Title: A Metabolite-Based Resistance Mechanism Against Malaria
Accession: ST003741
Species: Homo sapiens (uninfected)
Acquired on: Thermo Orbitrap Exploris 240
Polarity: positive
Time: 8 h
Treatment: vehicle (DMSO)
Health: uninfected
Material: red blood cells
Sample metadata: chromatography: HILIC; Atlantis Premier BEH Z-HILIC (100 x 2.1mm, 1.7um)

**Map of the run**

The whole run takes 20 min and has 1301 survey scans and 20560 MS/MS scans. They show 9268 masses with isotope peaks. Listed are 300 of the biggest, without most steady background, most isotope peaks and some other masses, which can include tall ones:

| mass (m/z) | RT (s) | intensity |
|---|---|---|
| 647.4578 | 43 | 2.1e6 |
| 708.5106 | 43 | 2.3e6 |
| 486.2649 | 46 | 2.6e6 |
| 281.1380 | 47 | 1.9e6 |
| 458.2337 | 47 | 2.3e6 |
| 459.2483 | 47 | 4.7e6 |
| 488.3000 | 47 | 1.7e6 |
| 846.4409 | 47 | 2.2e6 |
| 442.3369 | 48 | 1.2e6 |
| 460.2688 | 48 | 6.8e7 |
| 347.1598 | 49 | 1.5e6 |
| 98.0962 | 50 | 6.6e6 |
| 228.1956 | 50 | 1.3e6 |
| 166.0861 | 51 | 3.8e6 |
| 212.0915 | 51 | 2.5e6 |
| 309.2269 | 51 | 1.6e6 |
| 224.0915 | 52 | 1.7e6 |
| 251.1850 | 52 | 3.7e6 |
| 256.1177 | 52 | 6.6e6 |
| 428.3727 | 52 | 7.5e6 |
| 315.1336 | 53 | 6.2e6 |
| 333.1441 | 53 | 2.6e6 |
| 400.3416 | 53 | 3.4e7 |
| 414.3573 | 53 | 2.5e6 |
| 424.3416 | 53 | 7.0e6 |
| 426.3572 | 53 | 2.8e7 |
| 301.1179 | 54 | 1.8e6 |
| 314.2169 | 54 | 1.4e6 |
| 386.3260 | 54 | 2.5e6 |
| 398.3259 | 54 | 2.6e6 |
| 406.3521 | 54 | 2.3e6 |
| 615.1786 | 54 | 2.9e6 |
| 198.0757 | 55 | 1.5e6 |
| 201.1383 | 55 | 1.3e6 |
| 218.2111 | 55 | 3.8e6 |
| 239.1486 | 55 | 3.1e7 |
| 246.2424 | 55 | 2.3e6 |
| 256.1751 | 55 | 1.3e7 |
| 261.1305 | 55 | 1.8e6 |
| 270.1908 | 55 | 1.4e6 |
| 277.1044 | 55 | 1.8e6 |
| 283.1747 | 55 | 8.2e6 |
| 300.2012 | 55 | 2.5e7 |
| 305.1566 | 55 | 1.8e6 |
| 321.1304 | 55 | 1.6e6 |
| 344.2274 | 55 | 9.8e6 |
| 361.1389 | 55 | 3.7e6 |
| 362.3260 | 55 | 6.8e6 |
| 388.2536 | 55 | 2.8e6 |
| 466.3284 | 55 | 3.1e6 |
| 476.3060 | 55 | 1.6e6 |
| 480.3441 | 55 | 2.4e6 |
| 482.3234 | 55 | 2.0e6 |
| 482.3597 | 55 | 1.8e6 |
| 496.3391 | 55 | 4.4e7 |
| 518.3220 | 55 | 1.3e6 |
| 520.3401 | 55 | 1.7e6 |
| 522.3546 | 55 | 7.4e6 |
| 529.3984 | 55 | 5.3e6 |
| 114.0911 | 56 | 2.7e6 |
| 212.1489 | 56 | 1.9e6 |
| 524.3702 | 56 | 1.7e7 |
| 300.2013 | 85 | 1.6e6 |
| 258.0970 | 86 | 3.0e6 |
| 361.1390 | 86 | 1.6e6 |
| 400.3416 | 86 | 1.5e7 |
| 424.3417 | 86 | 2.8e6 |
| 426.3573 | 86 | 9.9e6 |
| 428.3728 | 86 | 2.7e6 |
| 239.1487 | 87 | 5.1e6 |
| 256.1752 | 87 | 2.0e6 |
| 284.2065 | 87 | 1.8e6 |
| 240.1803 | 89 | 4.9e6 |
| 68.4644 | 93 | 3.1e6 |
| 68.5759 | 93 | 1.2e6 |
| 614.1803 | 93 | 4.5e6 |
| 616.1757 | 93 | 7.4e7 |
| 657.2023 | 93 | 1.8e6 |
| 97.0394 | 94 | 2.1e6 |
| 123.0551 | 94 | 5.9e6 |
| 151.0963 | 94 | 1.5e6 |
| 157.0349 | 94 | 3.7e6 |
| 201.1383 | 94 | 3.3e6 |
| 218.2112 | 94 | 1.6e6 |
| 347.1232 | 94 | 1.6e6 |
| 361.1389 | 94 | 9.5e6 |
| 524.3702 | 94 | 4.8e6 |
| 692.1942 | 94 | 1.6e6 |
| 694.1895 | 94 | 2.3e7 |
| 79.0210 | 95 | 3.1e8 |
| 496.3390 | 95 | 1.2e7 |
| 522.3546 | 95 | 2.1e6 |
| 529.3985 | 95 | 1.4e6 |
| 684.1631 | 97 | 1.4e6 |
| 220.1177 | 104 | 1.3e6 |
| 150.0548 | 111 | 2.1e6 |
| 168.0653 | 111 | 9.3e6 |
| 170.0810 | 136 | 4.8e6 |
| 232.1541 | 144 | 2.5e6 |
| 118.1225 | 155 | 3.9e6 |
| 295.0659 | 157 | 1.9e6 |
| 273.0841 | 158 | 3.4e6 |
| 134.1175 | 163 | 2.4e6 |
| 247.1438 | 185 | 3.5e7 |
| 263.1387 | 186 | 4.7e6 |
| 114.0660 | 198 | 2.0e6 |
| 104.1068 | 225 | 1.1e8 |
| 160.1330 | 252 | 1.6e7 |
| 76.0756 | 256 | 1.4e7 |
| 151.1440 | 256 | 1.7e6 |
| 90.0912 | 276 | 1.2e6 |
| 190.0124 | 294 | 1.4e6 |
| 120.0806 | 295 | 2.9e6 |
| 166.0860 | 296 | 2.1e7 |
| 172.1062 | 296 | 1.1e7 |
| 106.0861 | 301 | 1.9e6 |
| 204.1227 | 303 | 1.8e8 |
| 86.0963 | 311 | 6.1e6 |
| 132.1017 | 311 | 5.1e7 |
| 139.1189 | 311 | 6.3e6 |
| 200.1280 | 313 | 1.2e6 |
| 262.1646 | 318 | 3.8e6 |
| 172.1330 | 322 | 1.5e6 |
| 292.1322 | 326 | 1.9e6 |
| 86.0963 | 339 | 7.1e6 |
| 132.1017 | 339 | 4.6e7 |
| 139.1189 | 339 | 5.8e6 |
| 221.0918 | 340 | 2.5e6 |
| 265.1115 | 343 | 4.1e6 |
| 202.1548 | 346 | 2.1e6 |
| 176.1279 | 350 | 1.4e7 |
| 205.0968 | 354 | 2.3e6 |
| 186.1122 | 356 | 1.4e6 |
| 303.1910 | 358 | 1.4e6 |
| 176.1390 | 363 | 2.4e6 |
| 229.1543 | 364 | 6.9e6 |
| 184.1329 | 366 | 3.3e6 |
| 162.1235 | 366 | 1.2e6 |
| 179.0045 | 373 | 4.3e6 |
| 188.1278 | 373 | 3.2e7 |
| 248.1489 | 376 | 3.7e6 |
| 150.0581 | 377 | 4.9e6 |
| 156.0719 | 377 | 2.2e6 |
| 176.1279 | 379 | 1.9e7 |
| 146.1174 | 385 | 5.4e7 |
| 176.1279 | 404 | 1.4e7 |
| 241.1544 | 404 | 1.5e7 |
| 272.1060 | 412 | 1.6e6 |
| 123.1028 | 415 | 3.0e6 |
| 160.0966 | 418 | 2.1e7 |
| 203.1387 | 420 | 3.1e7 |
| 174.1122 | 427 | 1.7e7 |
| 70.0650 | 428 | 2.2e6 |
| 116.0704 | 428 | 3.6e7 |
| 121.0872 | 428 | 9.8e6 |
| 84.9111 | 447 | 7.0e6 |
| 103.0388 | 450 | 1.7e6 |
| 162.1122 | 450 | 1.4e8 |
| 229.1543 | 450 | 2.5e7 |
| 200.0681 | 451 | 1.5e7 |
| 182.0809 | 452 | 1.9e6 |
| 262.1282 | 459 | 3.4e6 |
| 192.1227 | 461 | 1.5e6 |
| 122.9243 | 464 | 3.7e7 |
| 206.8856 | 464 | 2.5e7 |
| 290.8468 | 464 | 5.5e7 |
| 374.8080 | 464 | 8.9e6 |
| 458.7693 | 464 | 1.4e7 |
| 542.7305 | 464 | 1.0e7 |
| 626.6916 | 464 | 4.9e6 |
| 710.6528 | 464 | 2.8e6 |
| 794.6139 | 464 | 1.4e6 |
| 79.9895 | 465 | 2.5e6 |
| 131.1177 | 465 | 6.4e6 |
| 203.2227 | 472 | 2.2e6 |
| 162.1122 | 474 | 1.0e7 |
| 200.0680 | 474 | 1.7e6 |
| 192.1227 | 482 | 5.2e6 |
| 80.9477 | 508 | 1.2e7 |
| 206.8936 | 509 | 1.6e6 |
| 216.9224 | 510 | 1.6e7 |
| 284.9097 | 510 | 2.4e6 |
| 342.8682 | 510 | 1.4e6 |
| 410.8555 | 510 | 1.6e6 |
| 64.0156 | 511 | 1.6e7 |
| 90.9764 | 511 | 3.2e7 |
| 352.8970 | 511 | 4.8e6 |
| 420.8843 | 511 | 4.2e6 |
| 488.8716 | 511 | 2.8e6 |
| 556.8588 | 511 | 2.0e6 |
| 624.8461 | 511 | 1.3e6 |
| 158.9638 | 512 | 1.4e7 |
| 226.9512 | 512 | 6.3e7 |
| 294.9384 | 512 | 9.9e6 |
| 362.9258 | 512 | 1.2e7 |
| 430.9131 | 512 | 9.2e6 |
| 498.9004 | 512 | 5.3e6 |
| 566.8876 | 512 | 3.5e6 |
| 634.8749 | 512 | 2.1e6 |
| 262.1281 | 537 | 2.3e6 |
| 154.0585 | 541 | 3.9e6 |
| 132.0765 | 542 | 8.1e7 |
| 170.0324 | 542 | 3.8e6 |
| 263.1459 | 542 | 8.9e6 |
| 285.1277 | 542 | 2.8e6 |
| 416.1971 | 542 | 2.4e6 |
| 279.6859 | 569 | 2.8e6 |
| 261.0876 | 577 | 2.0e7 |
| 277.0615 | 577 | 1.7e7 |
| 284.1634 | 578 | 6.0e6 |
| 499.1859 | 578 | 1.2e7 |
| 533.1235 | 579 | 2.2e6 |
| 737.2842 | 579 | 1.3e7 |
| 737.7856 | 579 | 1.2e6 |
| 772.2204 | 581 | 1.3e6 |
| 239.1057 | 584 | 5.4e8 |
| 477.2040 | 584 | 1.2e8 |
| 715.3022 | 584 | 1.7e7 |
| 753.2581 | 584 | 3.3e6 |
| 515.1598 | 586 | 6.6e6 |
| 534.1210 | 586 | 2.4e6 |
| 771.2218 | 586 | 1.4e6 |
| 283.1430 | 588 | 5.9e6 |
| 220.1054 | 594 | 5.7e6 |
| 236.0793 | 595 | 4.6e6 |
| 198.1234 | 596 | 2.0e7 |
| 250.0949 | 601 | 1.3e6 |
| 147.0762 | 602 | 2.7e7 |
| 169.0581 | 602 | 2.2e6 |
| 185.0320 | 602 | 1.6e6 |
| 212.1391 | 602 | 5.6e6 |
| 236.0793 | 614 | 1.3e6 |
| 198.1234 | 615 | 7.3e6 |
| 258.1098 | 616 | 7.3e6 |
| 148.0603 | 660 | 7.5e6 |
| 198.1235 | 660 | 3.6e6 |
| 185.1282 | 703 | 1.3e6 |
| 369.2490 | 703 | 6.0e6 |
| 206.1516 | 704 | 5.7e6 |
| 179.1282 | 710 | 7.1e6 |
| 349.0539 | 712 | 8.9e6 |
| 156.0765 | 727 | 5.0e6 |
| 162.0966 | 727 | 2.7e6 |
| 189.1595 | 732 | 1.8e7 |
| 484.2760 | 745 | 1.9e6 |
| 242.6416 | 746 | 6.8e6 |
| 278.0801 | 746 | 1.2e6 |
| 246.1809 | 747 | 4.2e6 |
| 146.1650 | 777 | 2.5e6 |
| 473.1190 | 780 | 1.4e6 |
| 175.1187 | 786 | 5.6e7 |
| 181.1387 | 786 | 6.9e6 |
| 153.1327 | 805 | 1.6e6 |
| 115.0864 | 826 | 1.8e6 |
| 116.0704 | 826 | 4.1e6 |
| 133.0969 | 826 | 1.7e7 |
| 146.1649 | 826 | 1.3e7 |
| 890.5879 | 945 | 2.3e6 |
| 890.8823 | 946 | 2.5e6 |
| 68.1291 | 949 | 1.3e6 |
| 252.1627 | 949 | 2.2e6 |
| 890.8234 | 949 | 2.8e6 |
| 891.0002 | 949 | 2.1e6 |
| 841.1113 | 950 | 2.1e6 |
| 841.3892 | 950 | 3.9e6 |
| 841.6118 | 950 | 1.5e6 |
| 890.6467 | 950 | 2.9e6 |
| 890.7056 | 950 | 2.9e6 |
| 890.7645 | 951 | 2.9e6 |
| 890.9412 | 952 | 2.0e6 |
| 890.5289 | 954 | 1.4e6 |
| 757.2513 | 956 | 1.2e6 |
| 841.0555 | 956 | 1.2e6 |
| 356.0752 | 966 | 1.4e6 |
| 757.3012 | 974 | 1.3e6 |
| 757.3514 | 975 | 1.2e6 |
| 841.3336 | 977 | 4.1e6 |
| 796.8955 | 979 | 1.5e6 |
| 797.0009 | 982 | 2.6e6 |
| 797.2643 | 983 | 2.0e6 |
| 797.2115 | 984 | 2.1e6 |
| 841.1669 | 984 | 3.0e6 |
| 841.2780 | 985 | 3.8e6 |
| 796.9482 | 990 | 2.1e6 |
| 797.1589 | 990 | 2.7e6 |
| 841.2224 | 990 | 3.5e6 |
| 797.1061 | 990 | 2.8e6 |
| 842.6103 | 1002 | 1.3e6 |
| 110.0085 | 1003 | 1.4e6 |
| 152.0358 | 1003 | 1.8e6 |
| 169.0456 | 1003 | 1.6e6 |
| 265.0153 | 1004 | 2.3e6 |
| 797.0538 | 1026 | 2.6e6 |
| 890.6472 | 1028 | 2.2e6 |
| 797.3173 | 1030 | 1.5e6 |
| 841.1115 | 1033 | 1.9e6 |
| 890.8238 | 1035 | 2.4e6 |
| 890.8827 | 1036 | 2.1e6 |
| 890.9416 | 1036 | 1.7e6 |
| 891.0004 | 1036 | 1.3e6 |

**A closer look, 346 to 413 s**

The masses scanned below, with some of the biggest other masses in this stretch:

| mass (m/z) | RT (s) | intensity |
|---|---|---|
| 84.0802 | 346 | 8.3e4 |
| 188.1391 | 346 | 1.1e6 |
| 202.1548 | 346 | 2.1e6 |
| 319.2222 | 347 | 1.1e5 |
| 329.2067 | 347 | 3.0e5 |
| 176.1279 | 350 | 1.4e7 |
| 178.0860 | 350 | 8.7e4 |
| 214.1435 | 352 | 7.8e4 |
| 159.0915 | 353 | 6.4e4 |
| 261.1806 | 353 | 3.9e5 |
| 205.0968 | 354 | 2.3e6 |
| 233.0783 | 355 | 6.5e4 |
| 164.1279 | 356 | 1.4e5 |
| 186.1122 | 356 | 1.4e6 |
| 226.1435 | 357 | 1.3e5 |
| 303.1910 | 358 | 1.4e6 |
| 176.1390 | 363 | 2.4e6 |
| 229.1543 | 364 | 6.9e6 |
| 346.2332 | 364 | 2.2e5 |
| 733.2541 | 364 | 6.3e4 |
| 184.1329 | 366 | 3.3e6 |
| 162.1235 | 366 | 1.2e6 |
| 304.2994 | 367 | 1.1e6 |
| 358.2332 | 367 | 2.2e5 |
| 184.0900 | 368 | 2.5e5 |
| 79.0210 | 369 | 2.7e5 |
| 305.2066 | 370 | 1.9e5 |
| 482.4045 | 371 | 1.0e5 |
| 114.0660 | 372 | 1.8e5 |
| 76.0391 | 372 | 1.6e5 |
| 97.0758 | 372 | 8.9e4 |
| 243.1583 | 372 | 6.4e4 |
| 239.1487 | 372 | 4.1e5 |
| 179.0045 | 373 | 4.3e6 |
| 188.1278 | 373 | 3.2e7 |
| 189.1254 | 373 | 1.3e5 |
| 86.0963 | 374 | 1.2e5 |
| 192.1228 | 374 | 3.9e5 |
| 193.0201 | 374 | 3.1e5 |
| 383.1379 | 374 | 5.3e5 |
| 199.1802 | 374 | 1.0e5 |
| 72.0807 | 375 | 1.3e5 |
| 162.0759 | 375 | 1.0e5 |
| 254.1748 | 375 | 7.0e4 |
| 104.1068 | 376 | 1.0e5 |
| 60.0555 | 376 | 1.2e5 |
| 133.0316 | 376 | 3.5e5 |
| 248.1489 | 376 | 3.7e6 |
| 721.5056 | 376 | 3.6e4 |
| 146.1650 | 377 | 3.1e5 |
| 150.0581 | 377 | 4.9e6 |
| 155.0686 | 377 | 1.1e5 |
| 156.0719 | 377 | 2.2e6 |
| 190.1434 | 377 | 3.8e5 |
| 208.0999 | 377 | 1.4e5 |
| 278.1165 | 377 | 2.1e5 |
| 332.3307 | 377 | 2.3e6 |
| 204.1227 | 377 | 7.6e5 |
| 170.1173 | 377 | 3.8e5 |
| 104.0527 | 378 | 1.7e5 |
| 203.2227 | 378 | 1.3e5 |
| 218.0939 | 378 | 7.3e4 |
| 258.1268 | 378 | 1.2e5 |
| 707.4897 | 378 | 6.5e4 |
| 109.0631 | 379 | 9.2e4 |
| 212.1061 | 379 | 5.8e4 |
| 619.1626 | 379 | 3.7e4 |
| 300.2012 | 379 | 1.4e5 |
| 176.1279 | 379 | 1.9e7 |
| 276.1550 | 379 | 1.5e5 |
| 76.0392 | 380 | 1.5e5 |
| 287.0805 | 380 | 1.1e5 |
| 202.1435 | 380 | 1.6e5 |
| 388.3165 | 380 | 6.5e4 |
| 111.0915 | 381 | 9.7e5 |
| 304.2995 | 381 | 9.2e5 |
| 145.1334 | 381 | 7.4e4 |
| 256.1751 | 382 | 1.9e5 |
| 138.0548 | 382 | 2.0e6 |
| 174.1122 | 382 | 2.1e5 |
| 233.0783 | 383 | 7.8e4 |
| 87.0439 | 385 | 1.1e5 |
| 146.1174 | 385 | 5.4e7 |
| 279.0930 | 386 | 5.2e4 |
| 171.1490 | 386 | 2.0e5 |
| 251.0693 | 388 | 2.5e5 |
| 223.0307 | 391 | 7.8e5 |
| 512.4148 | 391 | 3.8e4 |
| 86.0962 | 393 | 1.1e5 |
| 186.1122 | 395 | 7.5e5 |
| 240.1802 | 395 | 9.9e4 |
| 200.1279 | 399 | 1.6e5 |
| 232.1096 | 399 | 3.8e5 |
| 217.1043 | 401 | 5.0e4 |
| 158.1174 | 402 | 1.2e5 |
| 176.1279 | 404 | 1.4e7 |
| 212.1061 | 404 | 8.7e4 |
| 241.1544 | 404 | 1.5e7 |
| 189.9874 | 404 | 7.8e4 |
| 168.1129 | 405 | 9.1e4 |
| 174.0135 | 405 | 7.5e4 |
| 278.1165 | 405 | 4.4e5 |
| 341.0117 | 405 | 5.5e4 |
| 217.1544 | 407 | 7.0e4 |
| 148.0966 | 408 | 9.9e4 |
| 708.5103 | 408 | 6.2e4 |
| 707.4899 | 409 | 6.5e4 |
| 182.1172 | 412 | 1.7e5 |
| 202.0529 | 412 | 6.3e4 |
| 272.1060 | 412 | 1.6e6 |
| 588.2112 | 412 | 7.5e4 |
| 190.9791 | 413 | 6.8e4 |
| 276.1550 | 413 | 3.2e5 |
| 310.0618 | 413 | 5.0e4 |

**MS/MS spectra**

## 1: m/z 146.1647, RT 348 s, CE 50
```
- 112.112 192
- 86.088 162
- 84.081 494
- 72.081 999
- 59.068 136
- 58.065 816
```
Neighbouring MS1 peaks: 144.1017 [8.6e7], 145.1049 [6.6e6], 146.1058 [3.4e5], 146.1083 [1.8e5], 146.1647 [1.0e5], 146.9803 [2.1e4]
Likely formula C7H19N3 ([M+H]+, ion C7H20N3+). Estimated probability 0.96. Class: Organonitrogen compounds.
Fragment ions:
- 72.081: C4H10N+ (C3H10N2 lost)
- 58.065: C3H8N+ (C4H12N2 lost)

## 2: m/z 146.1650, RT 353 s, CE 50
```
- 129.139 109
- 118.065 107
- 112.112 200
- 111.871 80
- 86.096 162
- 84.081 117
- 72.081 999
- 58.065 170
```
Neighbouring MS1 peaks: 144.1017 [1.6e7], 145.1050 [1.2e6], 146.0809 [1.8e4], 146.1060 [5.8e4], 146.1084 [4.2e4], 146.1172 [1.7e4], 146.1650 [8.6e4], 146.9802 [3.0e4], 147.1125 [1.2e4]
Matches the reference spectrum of spermidine. Formula C7H19N3, ion [M+H]+, structure N(CCCN)CCCCN. Compound class: Organic nitrogen compounds / Organonitrogen compounds.
Fragment ions:
- 129.139: C7H17N2+ (NH3 lost)
- 72.081: C4H10N+ (piece *CCCCN)
- 58.065: C3H8N+ (C4H12N2 lost)

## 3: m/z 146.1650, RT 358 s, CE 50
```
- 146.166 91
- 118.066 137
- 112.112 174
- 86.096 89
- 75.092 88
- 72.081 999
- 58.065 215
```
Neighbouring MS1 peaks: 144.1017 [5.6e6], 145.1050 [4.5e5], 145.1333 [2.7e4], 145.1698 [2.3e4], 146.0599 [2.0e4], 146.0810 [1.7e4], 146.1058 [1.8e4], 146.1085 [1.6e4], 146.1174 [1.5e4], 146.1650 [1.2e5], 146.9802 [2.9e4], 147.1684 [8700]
C7H19N3, seen as [M+H]+; assigned to spermidine, NCCCCNCCCN. Estimated probability 0.96. Class: Organonitrogen compounds.
Fragment ions:
- 146.166: precursor
- 86.096: C5H12N+ (C2H8N2 lost)
- 75.092: C3H11N2+ (C4H9N lost)
- 72.081: C4H10N+ (piece *CCCCN)
- 58.065: C3H8N+ (C4H12N2 lost)
Possible structures for C7H19N3 [M+H]+ (probability):
- 0.96 spermidine, NCCCCNCCCN
- 0.04 other

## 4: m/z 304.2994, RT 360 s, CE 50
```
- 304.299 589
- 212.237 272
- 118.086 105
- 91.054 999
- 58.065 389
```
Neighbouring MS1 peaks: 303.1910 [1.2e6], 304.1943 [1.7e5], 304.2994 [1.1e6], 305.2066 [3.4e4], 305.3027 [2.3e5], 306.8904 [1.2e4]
Benzododecinium, CCCCCCCCCCCC[N+](C)(C)Cc1ccccc1 or a close isomer (C21H38N, [M]+). Estimated probability 0.97. Class: Benzene and substituted derivatives.
Fragment ions:
- 304.299: precursor
- 212.237: C14H30N+ (C7H8 lost)
- 91.054: C7H7+
- 58.065: C3H8N+

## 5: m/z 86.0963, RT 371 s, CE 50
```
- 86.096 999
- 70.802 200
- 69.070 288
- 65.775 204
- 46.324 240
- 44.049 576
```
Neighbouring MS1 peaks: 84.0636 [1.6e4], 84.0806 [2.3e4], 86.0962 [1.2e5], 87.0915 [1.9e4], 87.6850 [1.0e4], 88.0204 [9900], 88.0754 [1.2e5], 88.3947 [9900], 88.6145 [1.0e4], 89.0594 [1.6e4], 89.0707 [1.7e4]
Ion formula C5H12N+; adduct and structure open. Possibly formed in the source. Estimated probability 1.00.
Fragment ions:
- 86.096: precursor
- 69.070: C5H9+ (NH3 lost)
- 44.049: C2H6N+ (C3H6 lost)

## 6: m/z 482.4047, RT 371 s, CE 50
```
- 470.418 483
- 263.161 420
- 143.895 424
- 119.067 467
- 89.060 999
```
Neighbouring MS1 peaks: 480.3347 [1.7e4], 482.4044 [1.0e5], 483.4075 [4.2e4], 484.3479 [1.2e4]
Best ion formula, uncertain: C25H56NO7+. A better scan would help confirm this. Much of the strong signal is not assigned to this ion.

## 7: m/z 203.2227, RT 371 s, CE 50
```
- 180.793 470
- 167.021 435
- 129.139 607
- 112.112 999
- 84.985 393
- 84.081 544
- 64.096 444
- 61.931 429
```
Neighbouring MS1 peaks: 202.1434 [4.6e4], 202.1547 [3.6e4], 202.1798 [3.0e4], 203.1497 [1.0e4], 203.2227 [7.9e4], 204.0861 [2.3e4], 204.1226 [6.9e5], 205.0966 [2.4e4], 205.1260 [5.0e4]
Ion formula C10H27N4+; adduct and structure open. Much of the strong signal is not assigned to this ion.

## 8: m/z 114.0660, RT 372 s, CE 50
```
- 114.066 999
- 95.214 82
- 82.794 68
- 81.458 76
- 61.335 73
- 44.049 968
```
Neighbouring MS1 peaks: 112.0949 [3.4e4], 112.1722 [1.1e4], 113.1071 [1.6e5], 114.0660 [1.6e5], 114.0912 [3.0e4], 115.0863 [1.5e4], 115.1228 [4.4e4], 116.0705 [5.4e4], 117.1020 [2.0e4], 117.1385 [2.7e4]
Likely Creatinine, CN1CC(=O)NC1=N (C4H7N3O, [M+H]+). A better scan would help confirm this. Estimated probability 0.80.
Fragment ions:
- 114.066: precursor
- 44.049: C2H6N+ (C2H2N2O lost)
Possible structures for C4H7N3O [M+H]+ (probability):
- 0.80 Creatinine, CN1CC(=O)NC1=N
- 0.20 other

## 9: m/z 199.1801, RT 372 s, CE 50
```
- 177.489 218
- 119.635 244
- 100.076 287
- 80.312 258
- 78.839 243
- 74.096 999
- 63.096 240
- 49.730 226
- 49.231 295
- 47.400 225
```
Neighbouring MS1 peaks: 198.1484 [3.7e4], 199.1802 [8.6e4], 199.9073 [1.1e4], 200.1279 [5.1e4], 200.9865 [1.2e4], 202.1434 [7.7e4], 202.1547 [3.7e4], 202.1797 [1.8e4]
Likely formula C11H22N2O ([M+H]+, ion C11H23N2O+). Much of the strong signal is not assigned to this ion.

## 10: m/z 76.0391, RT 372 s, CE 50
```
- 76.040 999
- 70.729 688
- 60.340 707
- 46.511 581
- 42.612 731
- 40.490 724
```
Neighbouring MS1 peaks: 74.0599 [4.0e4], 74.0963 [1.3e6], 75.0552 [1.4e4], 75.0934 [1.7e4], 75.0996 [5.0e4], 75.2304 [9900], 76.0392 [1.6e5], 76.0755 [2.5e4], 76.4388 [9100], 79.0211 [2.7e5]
Ion formula C2H6NO2+; adduct and structure open. A better scan would help confirm this. Much of the strong signal is not assigned to this ion.

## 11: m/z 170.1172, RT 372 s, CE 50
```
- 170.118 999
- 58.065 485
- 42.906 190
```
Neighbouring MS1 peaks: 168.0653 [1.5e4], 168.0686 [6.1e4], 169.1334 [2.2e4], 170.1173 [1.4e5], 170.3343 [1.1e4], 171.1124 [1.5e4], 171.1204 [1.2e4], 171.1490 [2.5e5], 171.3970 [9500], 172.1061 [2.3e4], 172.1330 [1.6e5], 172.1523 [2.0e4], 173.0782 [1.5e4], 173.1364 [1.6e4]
Likely formula C9H15NO2 ([M+H]+, ion C9H16NO2+). A better scan would help confirm this. Estimated probability 0.74.
Fragment ions:
- 170.118: precursor
- 58.065: C3H8N+
Possible structures for C9H16NO2 [M]+ (probability):
- 0.14 COC(=O)C1=CCC[N+](C)(C)C1
- 0.86 other

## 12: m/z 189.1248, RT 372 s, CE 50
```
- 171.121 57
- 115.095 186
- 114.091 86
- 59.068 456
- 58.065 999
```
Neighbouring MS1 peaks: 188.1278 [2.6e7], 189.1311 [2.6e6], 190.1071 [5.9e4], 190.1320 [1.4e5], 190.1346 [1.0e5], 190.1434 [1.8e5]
By mass alone: 114.091 C6H12NO+, 58.065 C3H8N+. The spectrum may be mixed.

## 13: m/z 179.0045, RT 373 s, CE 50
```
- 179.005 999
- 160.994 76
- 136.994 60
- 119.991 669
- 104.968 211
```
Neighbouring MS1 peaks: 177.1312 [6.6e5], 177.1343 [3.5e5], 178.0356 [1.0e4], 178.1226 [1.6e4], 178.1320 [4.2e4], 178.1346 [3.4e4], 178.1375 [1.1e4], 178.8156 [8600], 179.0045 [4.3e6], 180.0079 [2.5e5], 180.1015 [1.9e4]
Likely inorganic or metal-containing ion. A better scan would help confirm this. Estimated probability 0.78.

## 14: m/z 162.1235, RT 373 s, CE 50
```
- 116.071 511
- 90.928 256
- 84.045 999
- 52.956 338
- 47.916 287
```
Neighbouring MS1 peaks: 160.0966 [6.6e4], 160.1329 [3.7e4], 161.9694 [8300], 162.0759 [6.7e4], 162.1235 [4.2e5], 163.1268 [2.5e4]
Best ion formula, uncertain: C6H16N3O2+. Estimated probability 0.61.
Fragment ions:
- 116.071: C5H10NO2+ (CH6N2 lost)
- 84.045: C4H6NO+

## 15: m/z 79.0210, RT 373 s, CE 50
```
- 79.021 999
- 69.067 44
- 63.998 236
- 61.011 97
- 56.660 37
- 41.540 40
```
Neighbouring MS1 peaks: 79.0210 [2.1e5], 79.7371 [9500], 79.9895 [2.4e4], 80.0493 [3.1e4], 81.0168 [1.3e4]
Likely Dimethyl sulfoxide, C[S+](C)[O-] or a close isomer (C2H6OS, [M+H]+). Estimated probability 0.80. Class: Sulfoxides.
Fragment ions:
- 79.021: precursor
- 61.011: C2H5S+ (H2O lost)
Possible structures for C2H6OS [M+H]+ (probability):
- 0.38 Dimethyl sulfoxide, C[S+](C)[O-]
- 0.11 2-Mercaptoethanol, OCCS
- 0.04 1-sulfanylethanol, CC(O)S
- 0.47 other

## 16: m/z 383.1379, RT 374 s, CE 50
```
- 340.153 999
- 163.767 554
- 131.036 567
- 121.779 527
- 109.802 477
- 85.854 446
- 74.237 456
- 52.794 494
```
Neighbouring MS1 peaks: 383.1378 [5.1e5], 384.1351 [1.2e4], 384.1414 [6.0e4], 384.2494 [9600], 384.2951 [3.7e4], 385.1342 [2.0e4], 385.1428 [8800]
Ion formula C16H23N4O5S+; adduct and structure open. A better scan would help confirm this. Much of the strong signal is not assigned to this ion.

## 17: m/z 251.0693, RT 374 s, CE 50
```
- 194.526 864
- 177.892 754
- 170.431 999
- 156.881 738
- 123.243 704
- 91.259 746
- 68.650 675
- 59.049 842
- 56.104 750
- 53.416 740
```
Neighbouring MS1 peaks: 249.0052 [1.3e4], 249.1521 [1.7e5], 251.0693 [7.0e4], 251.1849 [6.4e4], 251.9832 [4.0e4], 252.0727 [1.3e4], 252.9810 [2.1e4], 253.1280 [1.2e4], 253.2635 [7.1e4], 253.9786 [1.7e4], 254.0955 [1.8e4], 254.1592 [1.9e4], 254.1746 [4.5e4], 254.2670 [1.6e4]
Best ion formula, uncertain: C8H15N2O5S+. Much of the strong signal is not assigned to this ion.

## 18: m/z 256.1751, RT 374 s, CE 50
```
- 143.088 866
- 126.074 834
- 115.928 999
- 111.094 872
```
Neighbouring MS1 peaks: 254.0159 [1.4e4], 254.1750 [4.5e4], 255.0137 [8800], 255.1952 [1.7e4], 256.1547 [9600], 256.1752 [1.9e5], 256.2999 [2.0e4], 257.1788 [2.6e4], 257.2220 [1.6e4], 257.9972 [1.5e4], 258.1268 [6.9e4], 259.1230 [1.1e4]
Ion formula C10H26NO6+; adduct and structure open. Another ion of the same compound would help confirm this. Much of the strong signal is not assigned to this ion.

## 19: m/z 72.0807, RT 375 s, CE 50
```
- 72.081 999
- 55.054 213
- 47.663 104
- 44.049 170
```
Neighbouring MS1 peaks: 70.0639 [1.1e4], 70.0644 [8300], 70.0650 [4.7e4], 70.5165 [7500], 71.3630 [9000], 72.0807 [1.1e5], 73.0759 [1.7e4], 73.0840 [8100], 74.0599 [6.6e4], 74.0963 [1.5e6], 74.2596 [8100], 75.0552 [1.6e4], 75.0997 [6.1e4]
Likely formula C4H9N ([M+H]+, ion C4H10N+). Estimated probability 0.88.
Fragment ions:
- 72.081: precursor
- 55.054: C4H7+ (NH3 lost)
- 44.049: C2H6N+ (C2H4 lost)
Possible structures for C4H9N [M+H]+ (probability):
- 0.34 Pyrrolidine, C1CCNC1
- 0.03 butan-1-imine, CCCC=N
- 0.63 other

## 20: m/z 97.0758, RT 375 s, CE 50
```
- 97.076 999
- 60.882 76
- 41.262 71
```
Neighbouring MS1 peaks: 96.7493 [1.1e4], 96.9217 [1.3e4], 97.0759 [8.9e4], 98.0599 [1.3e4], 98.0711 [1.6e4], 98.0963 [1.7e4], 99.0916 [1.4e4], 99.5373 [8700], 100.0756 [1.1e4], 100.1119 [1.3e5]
Ion formula C5H9N2+; adduct and structure open. A better scan would help confirm this.

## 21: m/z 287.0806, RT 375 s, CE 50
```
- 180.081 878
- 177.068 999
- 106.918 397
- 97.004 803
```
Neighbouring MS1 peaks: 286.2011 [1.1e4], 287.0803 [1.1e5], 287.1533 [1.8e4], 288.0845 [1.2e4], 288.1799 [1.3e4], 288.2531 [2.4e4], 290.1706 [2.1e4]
Likely formula C9H20O6P2 ([M+H]+, ion C9H21O6P2+). A better scan would help confirm this. Estimated probability 0.77.
Fragment ions:
- 177.068: C7H14O3P+
- 97.004: CH6O3P+
Possible structures for C9H20O6P2 [M+H]+ (probability):
- 0.38 CCC1(COP(C)(=O)OC)COP(C)(=O)OC1
- 0.62 other

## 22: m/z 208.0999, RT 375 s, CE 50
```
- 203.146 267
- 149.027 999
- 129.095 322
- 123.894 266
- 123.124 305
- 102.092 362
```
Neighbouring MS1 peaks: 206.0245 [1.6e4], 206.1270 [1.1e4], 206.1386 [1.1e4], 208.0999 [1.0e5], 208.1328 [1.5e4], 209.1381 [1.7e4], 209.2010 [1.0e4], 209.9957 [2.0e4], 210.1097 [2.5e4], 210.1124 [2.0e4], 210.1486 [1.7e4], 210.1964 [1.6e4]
Likely formula C8H17NO3S ([M+H]+, ion C8H18NO3S+). Estimated probability 0.86.
Fragment ions:
- 149.027: C5H9O3S+ (C3H9N lost)
- 102.092: C5H12NO+

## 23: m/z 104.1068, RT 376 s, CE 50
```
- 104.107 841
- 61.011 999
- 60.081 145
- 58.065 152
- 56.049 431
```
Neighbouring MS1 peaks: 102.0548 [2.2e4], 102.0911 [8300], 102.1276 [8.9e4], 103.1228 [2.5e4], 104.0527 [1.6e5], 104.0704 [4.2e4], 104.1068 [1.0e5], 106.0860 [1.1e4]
Ion formula C5H14NO+; adduct and structure open. The spectrum may be mixed.

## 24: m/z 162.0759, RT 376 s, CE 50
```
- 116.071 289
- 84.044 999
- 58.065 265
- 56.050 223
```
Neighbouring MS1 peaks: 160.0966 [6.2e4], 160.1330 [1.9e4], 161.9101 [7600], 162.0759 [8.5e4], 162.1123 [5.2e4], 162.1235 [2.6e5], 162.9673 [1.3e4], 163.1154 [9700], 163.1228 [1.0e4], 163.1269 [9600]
Likely formula C6H11NO4 ([M+H]+, ion C6H12NO4+). Estimated probability 0.87. The spectrum may be mixed.
Fragment ions:
- 116.071: C5H10NO2+ (CH2O2 lost)
- 84.044: C4H6NO+ (C2H6O3 lost)
- 58.065: C3H8N+
- 56.050: C3H6N+
Possible structures for C6H11NO4 [M+H]+ (probability):
- 0.48 Glutamic acid gamma methyl ester, COC(=O)CCC(N)C(=O)O
- 0.04 methyl glutamate, COC(=O)C(N)CCC(=O)O
- 0.03 3-aminoadipic acid, NC(CCC(=O)O)CC(=O)O
- 0.45 other

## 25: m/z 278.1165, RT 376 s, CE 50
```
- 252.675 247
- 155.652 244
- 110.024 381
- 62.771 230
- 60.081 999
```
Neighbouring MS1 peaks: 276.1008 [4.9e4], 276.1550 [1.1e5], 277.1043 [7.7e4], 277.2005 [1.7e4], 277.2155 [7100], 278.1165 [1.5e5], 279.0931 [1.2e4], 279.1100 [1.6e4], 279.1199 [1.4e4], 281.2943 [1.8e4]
Best ion formula, uncertain: C10H20N3O4S+. A better scan would help confirm this. Estimated probability 0.81.
Fragment ions:
- 110.024: C5H4NO2+
- 60.081: C3H10N+

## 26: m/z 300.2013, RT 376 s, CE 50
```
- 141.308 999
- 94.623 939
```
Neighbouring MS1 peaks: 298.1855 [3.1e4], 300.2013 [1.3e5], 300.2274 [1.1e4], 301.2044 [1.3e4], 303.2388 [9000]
Best ion formula, uncertain: C12H30NO7+. A better scan would help confirm this. Much of the strong signal is not assigned to this ion.

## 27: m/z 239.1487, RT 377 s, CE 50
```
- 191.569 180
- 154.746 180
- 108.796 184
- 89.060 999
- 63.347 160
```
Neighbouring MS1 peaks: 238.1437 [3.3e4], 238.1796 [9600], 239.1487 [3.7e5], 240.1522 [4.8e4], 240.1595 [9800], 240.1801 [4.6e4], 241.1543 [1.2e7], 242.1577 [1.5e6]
Likely pentaethylene glycol, OCCOCCOCCOCCOCCO (C10H22O6, [M+H]+). Estimated probability 0.74. Class: Organooxygen compounds. A better scan would help confirm this.
Fragment ions:
- 89.060: C4H9O2+ (piece *CCOCCO)
Possible structures for C10H22O6 [M+H]+ (probability):
- 0.74 pentaethylene glycol, OCCOCCOCCOCCOCCO
- 0.26 other

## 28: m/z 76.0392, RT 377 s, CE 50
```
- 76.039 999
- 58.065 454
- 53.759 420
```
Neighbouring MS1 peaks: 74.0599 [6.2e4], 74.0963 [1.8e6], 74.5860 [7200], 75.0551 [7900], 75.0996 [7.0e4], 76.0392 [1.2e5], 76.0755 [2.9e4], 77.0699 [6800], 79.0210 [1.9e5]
Ion formula C2H6NO2+; adduct and structure open. A better scan would help confirm this.

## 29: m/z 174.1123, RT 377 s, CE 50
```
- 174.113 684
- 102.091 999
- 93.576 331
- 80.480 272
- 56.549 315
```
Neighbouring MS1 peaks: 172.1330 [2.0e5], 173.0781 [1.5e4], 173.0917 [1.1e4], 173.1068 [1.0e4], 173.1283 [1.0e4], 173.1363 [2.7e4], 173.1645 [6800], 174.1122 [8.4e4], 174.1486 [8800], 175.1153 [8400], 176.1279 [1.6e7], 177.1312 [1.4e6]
Likely formula C8H15NO3 ([M+H]+, ion C8H16NO3+). A better scan would help confirm this. Estimated probability 0.73.
Fragment ions:
- 174.113: precursor
- 102.091: C5H12NO+ (C3H4O2 lost)

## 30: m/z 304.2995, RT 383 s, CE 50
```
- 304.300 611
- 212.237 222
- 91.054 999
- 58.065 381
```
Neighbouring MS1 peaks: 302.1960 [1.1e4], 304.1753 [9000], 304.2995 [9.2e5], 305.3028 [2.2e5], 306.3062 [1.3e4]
Benzododecinium, CCCCCCCCCCCC[N+](C)(C)Cc1ccccc1 or a close isomer (C21H38N, [M]+). Estimated probability 0.97. Class: Benzene and substituted derivatives.
Fragment ions:
- 304.300: precursor
- 212.237: C14H30N+ (C7H8 lost)
- 91.054: C7H7+
- 58.065: C3H8N+

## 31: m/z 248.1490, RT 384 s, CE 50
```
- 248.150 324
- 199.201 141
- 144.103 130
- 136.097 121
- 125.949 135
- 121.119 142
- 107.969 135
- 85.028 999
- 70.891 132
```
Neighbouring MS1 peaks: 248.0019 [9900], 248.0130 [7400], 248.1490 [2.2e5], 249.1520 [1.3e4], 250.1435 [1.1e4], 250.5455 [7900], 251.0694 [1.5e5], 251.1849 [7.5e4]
acylcarnitine; CAR 4:0;O; C11H21NO5; [M+H]+.
Fragment ions:
- 248.150: precursor
- 144.103: C7H14NO2+
- 136.097: C5H14NO3+
- 85.028: C4H5O2+

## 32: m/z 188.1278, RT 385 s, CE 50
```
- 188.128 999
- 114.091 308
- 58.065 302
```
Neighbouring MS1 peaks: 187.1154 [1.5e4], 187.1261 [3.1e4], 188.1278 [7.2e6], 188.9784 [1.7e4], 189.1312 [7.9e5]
Ion formula C9H18NO3+; adduct and structure open. Estimated probability 0.99.
Fragment ions:
- 188.128: precursor
- 114.091: C6H12NO+ (C3H6O2 lost)
- 58.065: C3H8N+

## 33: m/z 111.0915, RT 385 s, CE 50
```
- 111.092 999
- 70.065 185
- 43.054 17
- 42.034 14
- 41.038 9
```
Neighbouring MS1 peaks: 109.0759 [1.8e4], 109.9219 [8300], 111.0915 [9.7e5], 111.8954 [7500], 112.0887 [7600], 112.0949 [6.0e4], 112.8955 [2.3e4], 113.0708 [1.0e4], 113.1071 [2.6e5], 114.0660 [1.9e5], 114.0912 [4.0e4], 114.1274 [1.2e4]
Ion formula C6H11N2+; adduct and structure open. Estimated probability 0.99.
Fragment ions:
- 111.092: precursor
- 70.065: C4H8N+ (C2H3N lost)
- 43.054: C3H7+ (C3H4N2 lost)
- 42.034: C2H4N+ (C4H7N lost)
- 41.038: C3H5+ (C3H6N2 lost)

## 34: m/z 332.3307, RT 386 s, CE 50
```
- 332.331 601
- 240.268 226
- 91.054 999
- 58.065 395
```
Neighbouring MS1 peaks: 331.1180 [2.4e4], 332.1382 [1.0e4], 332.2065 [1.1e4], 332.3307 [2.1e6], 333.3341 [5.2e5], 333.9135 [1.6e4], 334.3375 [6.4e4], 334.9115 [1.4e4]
Benzyl-dimethyl-tetradecylammonium, CCCCCCCCCCCCCC[N+](C)(C)Cc1ccccc1 or a close isomer (C23H42N, [M]+). Estimated probability 0.97. Class: Benzene and substituted derivatives.
Fragment ions:
- 332.331: precursor
- 240.268: C16H34N+ (C7H8 lost)
- 91.054: C7H7+
- 58.065: C3H8N+

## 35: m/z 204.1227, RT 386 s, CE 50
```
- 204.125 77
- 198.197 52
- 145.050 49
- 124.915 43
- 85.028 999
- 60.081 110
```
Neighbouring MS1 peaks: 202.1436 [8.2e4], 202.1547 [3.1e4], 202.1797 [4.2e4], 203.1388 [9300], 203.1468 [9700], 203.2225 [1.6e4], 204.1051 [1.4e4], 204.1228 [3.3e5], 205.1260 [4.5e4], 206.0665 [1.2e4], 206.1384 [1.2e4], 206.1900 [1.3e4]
Ion formula C9H18NO4+; adduct and structure open. Estimated probability 1.00. Class: Carboxylic acids and derivatives.
Fragment ions:
- 204.125: precursor
- 145.050: C6H9O4+ (C3H9N lost)
- 85.028: C4H5O2+
- 60.081: C3H10N+

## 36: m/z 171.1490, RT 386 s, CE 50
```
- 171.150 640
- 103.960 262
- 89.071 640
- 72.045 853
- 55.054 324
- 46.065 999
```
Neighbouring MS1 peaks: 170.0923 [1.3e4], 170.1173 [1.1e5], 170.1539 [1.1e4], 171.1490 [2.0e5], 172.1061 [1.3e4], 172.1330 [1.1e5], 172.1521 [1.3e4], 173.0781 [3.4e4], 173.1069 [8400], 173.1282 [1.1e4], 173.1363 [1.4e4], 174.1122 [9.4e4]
C9H18N2O, seen as [M+H]+; assigned to 3-Cyclohexyl-1,1-dimethylurea, CN(C)C(=O)NC1CCCCC1. Estimated probability 0.91. Class: Organic carbonic acids and derivatives.
Fragment ions:
- 171.150: precursor
- 89.071: C3H9N2O+ (C6H10 lost)
- 72.045: C3H6NO+ (C6H13N lost)
- 55.054: C4H7+
- 46.065: C2H8N+
Possible structures for C9H18N2O [M+H]+ (probability):
- 0.91 3-Cyclohexyl-1,1-dimethylurea, CN(C)C(=O)NC1CCCCC1
- 0.09 other

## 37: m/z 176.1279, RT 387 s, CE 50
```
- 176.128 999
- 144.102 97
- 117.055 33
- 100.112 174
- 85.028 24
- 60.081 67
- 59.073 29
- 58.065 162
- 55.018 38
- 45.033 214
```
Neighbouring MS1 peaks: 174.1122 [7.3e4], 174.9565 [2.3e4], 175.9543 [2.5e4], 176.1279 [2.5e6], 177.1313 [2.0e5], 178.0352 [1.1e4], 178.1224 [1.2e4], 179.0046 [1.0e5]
Ion formula C8H18NO3+; adduct and structure open. Estimated probability 0.99.
Fragment ions:
- 176.128: precursor
- 144.102: C7H14NO2+ (CH4O lost)
- 117.055: C5H9O3+ (C3H9N lost)
- 100.112: C6H14N+ (C2H4O3 lost)
- 85.028: C4H5O2+
- 60.081: C3H10N+
- 58.065: C3H8N+
- 55.018: C3H3O+
- 45.033: C2H5O+

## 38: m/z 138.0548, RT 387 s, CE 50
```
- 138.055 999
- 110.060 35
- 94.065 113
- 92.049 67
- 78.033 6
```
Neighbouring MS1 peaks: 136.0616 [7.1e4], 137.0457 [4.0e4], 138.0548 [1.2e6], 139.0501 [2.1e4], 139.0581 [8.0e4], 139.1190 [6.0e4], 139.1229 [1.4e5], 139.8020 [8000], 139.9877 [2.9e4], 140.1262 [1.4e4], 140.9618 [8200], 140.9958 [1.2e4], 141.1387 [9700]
Ion formula C7H8NO2+; adduct and structure open. Estimated probability 1.00. Class: Pyridines and derivatives.
Fragment ions:
- 138.055: precursor
- 110.060: C6H8NO+ (CO lost)
- 94.065: C6H8N+ (CO2 lost)
- 92.049: C6H6N+ (CH2O2 lost)
- 78.033: C5H4N+ (C2H4O2 lost)

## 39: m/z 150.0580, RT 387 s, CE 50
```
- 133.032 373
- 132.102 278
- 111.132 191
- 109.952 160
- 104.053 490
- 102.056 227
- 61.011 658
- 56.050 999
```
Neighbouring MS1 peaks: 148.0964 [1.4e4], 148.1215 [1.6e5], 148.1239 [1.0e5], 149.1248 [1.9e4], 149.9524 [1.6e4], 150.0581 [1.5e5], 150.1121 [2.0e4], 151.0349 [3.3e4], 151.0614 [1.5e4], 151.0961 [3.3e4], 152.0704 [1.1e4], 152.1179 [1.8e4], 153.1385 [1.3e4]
[M+H]+ of Methionine (C5H11NO2S); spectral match. CSCCC(N)C(=O)O. (Carboxylic acids and derivatives).
Fragment ions:
- 133.032: C5H9O2S+ (NH3 lost)
- 104.053: C4H10NS+ (CH2O2 lost)
- 102.056: C4H8NO2+ (CH4S lost)
- 61.011: C2H5S+ (C3H7NO2 lost)
- 56.050: C3H6N+ (C2H6O2S lost)

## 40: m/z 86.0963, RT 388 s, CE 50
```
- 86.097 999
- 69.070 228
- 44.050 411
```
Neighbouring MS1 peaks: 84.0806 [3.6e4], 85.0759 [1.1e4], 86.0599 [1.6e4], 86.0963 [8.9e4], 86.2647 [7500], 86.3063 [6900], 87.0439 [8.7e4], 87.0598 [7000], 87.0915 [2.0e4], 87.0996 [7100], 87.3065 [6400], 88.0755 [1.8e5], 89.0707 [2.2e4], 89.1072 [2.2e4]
Ion formula C5H12N+; adduct and structure open. Possibly formed in the source. Estimated probability 1.00.
Fragment ions:
- 86.097: precursor
- 69.070: C5H9+ (NH3 lost)
- 44.050: C2H6N+ (C3H6 lost)

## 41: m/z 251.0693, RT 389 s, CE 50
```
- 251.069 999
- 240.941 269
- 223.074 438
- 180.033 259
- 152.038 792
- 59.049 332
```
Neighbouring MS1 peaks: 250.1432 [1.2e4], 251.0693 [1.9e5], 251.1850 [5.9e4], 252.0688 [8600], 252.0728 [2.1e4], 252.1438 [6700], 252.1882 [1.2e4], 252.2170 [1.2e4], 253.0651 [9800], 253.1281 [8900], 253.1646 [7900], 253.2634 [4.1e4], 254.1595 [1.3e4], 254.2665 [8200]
Best ion formula, uncertain: C8H15N2O5S+. Estimated probability 0.79.
Fragment ions:
- 251.069: precursor
- 223.074: C7H15N2O4S+ (CO lost)
- 180.033: C5H10NO4S+ (C3H5NO lost)
- 152.038: C4H10NO3S+ (C4H5NO2 lost)
- 59.049: C3H7O+

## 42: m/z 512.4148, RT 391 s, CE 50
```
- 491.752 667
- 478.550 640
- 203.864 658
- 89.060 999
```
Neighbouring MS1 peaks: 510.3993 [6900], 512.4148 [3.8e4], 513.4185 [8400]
Best ion formula, uncertain: C26H58NO8+. Much of the strong signal is not assigned to this ion.

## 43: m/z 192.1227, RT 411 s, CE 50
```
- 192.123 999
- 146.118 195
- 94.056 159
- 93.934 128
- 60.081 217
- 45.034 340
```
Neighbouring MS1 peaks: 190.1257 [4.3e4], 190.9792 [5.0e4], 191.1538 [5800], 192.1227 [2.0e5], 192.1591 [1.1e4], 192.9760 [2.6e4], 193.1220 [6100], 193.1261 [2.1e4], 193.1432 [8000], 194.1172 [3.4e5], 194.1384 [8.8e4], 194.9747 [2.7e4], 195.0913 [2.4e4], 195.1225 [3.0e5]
Ion formula C8H18NO4+; adduct and structure open. Estimated probability 0.97. Class: Carboxylic acids and derivatives.
Fragment ions:
- 192.123: precursor
- 146.118: C7H16NO2+ (CH2O2 lost)
- 60.081: C3H10N+
- 45.034: C2H5O+

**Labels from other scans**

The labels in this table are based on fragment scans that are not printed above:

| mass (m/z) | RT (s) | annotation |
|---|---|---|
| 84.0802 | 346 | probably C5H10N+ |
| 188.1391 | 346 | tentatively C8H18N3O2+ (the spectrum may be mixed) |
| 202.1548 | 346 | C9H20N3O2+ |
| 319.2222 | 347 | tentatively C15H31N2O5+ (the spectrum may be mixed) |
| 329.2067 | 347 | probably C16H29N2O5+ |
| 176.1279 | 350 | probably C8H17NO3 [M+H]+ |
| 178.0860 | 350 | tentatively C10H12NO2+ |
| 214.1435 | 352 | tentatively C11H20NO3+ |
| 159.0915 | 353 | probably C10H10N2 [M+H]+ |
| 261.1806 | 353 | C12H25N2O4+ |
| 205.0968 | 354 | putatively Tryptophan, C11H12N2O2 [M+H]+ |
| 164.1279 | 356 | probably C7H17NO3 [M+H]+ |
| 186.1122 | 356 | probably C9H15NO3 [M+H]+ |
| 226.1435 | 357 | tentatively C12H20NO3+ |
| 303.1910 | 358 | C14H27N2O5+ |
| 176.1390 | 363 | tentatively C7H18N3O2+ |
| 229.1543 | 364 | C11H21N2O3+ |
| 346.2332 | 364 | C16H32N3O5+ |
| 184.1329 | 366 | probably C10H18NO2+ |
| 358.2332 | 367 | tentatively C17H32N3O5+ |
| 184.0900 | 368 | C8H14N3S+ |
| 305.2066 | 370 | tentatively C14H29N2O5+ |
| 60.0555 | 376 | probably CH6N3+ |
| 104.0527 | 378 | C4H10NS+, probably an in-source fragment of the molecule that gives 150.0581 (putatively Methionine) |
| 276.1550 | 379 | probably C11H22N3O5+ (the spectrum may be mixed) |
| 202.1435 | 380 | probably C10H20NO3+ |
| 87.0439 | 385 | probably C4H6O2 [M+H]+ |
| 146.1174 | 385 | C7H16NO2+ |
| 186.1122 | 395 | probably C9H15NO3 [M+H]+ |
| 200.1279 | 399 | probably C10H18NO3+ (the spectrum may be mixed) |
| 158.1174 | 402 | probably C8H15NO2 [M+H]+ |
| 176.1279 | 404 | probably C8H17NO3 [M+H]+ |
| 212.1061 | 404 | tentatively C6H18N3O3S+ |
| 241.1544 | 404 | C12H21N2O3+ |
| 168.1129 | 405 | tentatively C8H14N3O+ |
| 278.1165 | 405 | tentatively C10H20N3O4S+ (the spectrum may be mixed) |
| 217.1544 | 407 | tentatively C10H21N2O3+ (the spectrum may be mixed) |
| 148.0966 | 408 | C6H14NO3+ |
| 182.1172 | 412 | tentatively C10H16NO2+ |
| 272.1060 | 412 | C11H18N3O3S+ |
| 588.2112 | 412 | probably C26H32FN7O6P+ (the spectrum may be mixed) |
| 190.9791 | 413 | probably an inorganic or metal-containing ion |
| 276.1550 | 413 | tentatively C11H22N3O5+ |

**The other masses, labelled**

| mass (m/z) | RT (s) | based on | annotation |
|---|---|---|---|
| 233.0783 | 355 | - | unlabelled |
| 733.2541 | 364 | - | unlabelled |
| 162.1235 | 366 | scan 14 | tentatively C6H16N3O2+ |
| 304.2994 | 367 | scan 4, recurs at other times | Benzododecinium or an isomer, C21H38N [M]+, usually a lab contaminant (perhaps background, or a peak's tail) |
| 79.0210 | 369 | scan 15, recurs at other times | likely Dimethyl sulfoxide or an isomer, C2H6OS [M+H]+, usually a lab contaminant (perhaps background, or a peak's tail) |
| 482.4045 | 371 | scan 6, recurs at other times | tentatively C25H56NO7+ (the spectrum may be mixed) (perhaps background, or a peak's tail) |
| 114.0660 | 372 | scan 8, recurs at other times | likely Creatinine, C4H7N3O [M+H]+ (perhaps background, or a peak's tail) |
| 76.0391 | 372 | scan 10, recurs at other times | probably C2H6NO2+ (the spectrum may be mixed) (perhaps background, or a peak's tail) |
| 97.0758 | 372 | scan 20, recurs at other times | probably C5H9N2+ (perhaps background, or a peak's tail) |
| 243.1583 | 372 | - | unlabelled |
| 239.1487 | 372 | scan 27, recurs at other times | likely pentaethylene glycol, C10H22O6 [M+H]+, usually a lab contaminant (perhaps background, or a peak's tail) |
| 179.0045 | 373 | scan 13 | probably an inorganic or metal-containing ion |
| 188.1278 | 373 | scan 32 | C9H18NO3+ |
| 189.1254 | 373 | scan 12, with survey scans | probably an isotope peak of 188.1278 |
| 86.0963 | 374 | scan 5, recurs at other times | C5H12N+ (perhaps background, or a peak's tail) |
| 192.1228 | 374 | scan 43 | C8H18NO4+ |
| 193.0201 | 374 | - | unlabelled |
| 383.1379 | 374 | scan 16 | probably C16H23N4O5S+ (the spectrum may be mixed) |
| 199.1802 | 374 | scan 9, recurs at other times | probably C11H22N2O [M+H]+ (the spectrum may be mixed) (perhaps background, or a peak's tail) |
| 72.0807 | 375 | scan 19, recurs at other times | probably C4H9N [M+H]+ (perhaps background, or a peak's tail) |
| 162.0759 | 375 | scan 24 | probably C6H11NO4 [M+H]+ (the spectrum may be mixed) |
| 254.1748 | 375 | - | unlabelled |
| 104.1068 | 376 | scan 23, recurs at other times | probably C5H14NO+ (the spectrum may be mixed) (perhaps background, or a peak's tail) |
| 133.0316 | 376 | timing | probably [M+H-NH3]+ of the molecule that gives 150.0581 (putatively Methionine) |
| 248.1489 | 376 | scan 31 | CAR 4:0;O, C11H21NO5 [M+H]+ |
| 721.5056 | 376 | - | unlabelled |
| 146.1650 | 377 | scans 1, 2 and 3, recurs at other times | putatively spermidine, C7H19N3 [M+H]+ (perhaps background, or a peak's tail) |
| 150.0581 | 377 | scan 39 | putatively Methionine, C5H11NO2S [M+H]+ |
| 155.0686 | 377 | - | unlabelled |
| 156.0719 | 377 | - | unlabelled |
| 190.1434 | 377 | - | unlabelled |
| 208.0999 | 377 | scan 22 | probably C8H17NO3S [M+H]+ |
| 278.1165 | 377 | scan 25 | tentatively C10H20N3O4S+ |
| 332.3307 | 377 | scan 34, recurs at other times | Benzyl-dimethyl-tetradecylammonium or an isomer, C23H42N [M]+, usually a lab contaminant (perhaps background, or a peak's tail) |
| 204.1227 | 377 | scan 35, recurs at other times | C9H18NO4+ (perhaps background, or a peak's tail) |
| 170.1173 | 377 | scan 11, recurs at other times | probably C9H15NO2 [M+H]+ (perhaps background, or a peak's tail) |
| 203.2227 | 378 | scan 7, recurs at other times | probably C10H27N4+ (the spectrum may be mixed) (perhaps background, or a peak's tail) |
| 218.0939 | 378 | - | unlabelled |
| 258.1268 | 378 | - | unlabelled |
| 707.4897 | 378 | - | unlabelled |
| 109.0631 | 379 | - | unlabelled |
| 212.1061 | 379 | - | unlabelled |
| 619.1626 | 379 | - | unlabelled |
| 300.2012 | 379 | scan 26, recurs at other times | tentatively C12H30NO7+ (the spectrum may be mixed) (perhaps background, or a peak's tail) |
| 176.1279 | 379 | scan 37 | C8H18NO3+ |
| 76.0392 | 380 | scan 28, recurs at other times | probably C2H6NO2+ (perhaps background, or a peak's tail) |
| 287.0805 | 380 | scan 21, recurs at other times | probably C9H20O6P2 [M+H]+ (perhaps background, or a peak's tail) |
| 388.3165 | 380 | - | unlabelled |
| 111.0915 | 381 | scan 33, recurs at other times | C6H11N2+ (perhaps background, or a peak's tail) |
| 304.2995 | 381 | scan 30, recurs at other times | Benzododecinium or an isomer, C21H38N [M]+, usually a lab contaminant (perhaps background, or a peak's tail) |
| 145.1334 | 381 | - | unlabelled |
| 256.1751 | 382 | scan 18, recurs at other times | probably C10H26NO6+ (the spectrum may be mixed) (perhaps background, or a peak's tail) |
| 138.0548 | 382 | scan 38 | C7H8NO2+ |
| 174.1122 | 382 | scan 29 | probably C8H15NO3 [M+H]+ |
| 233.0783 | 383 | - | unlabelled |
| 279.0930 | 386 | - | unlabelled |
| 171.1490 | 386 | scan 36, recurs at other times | 3-Cyclohexyl-1,1-dimethylurea, C9H18N2O [M+H]+ (perhaps background, or a peak's tail) |
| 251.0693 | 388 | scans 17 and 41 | tentatively C8H15N2O5S+ (the spectrum may be mixed) |
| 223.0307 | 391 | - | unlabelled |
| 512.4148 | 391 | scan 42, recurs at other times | tentatively C26H58NO8+ (the spectrum may be mixed) (perhaps background, or a peak's tail) |
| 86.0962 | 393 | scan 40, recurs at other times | C5H12N+ (perhaps background, or a peak's tail) |
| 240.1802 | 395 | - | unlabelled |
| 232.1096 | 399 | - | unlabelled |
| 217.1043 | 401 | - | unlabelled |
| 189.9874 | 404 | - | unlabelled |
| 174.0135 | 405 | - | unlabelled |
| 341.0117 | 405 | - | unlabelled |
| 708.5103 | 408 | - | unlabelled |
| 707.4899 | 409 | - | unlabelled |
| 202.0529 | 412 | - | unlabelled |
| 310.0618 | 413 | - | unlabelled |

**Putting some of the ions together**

- At 377 s, 3 masses probably come from one molecule, putatively Methionine (C5H11NO2S): 150.0581 [M+H]+, 133.0316 [M+H-NH3]+ and 104.0527 fragment.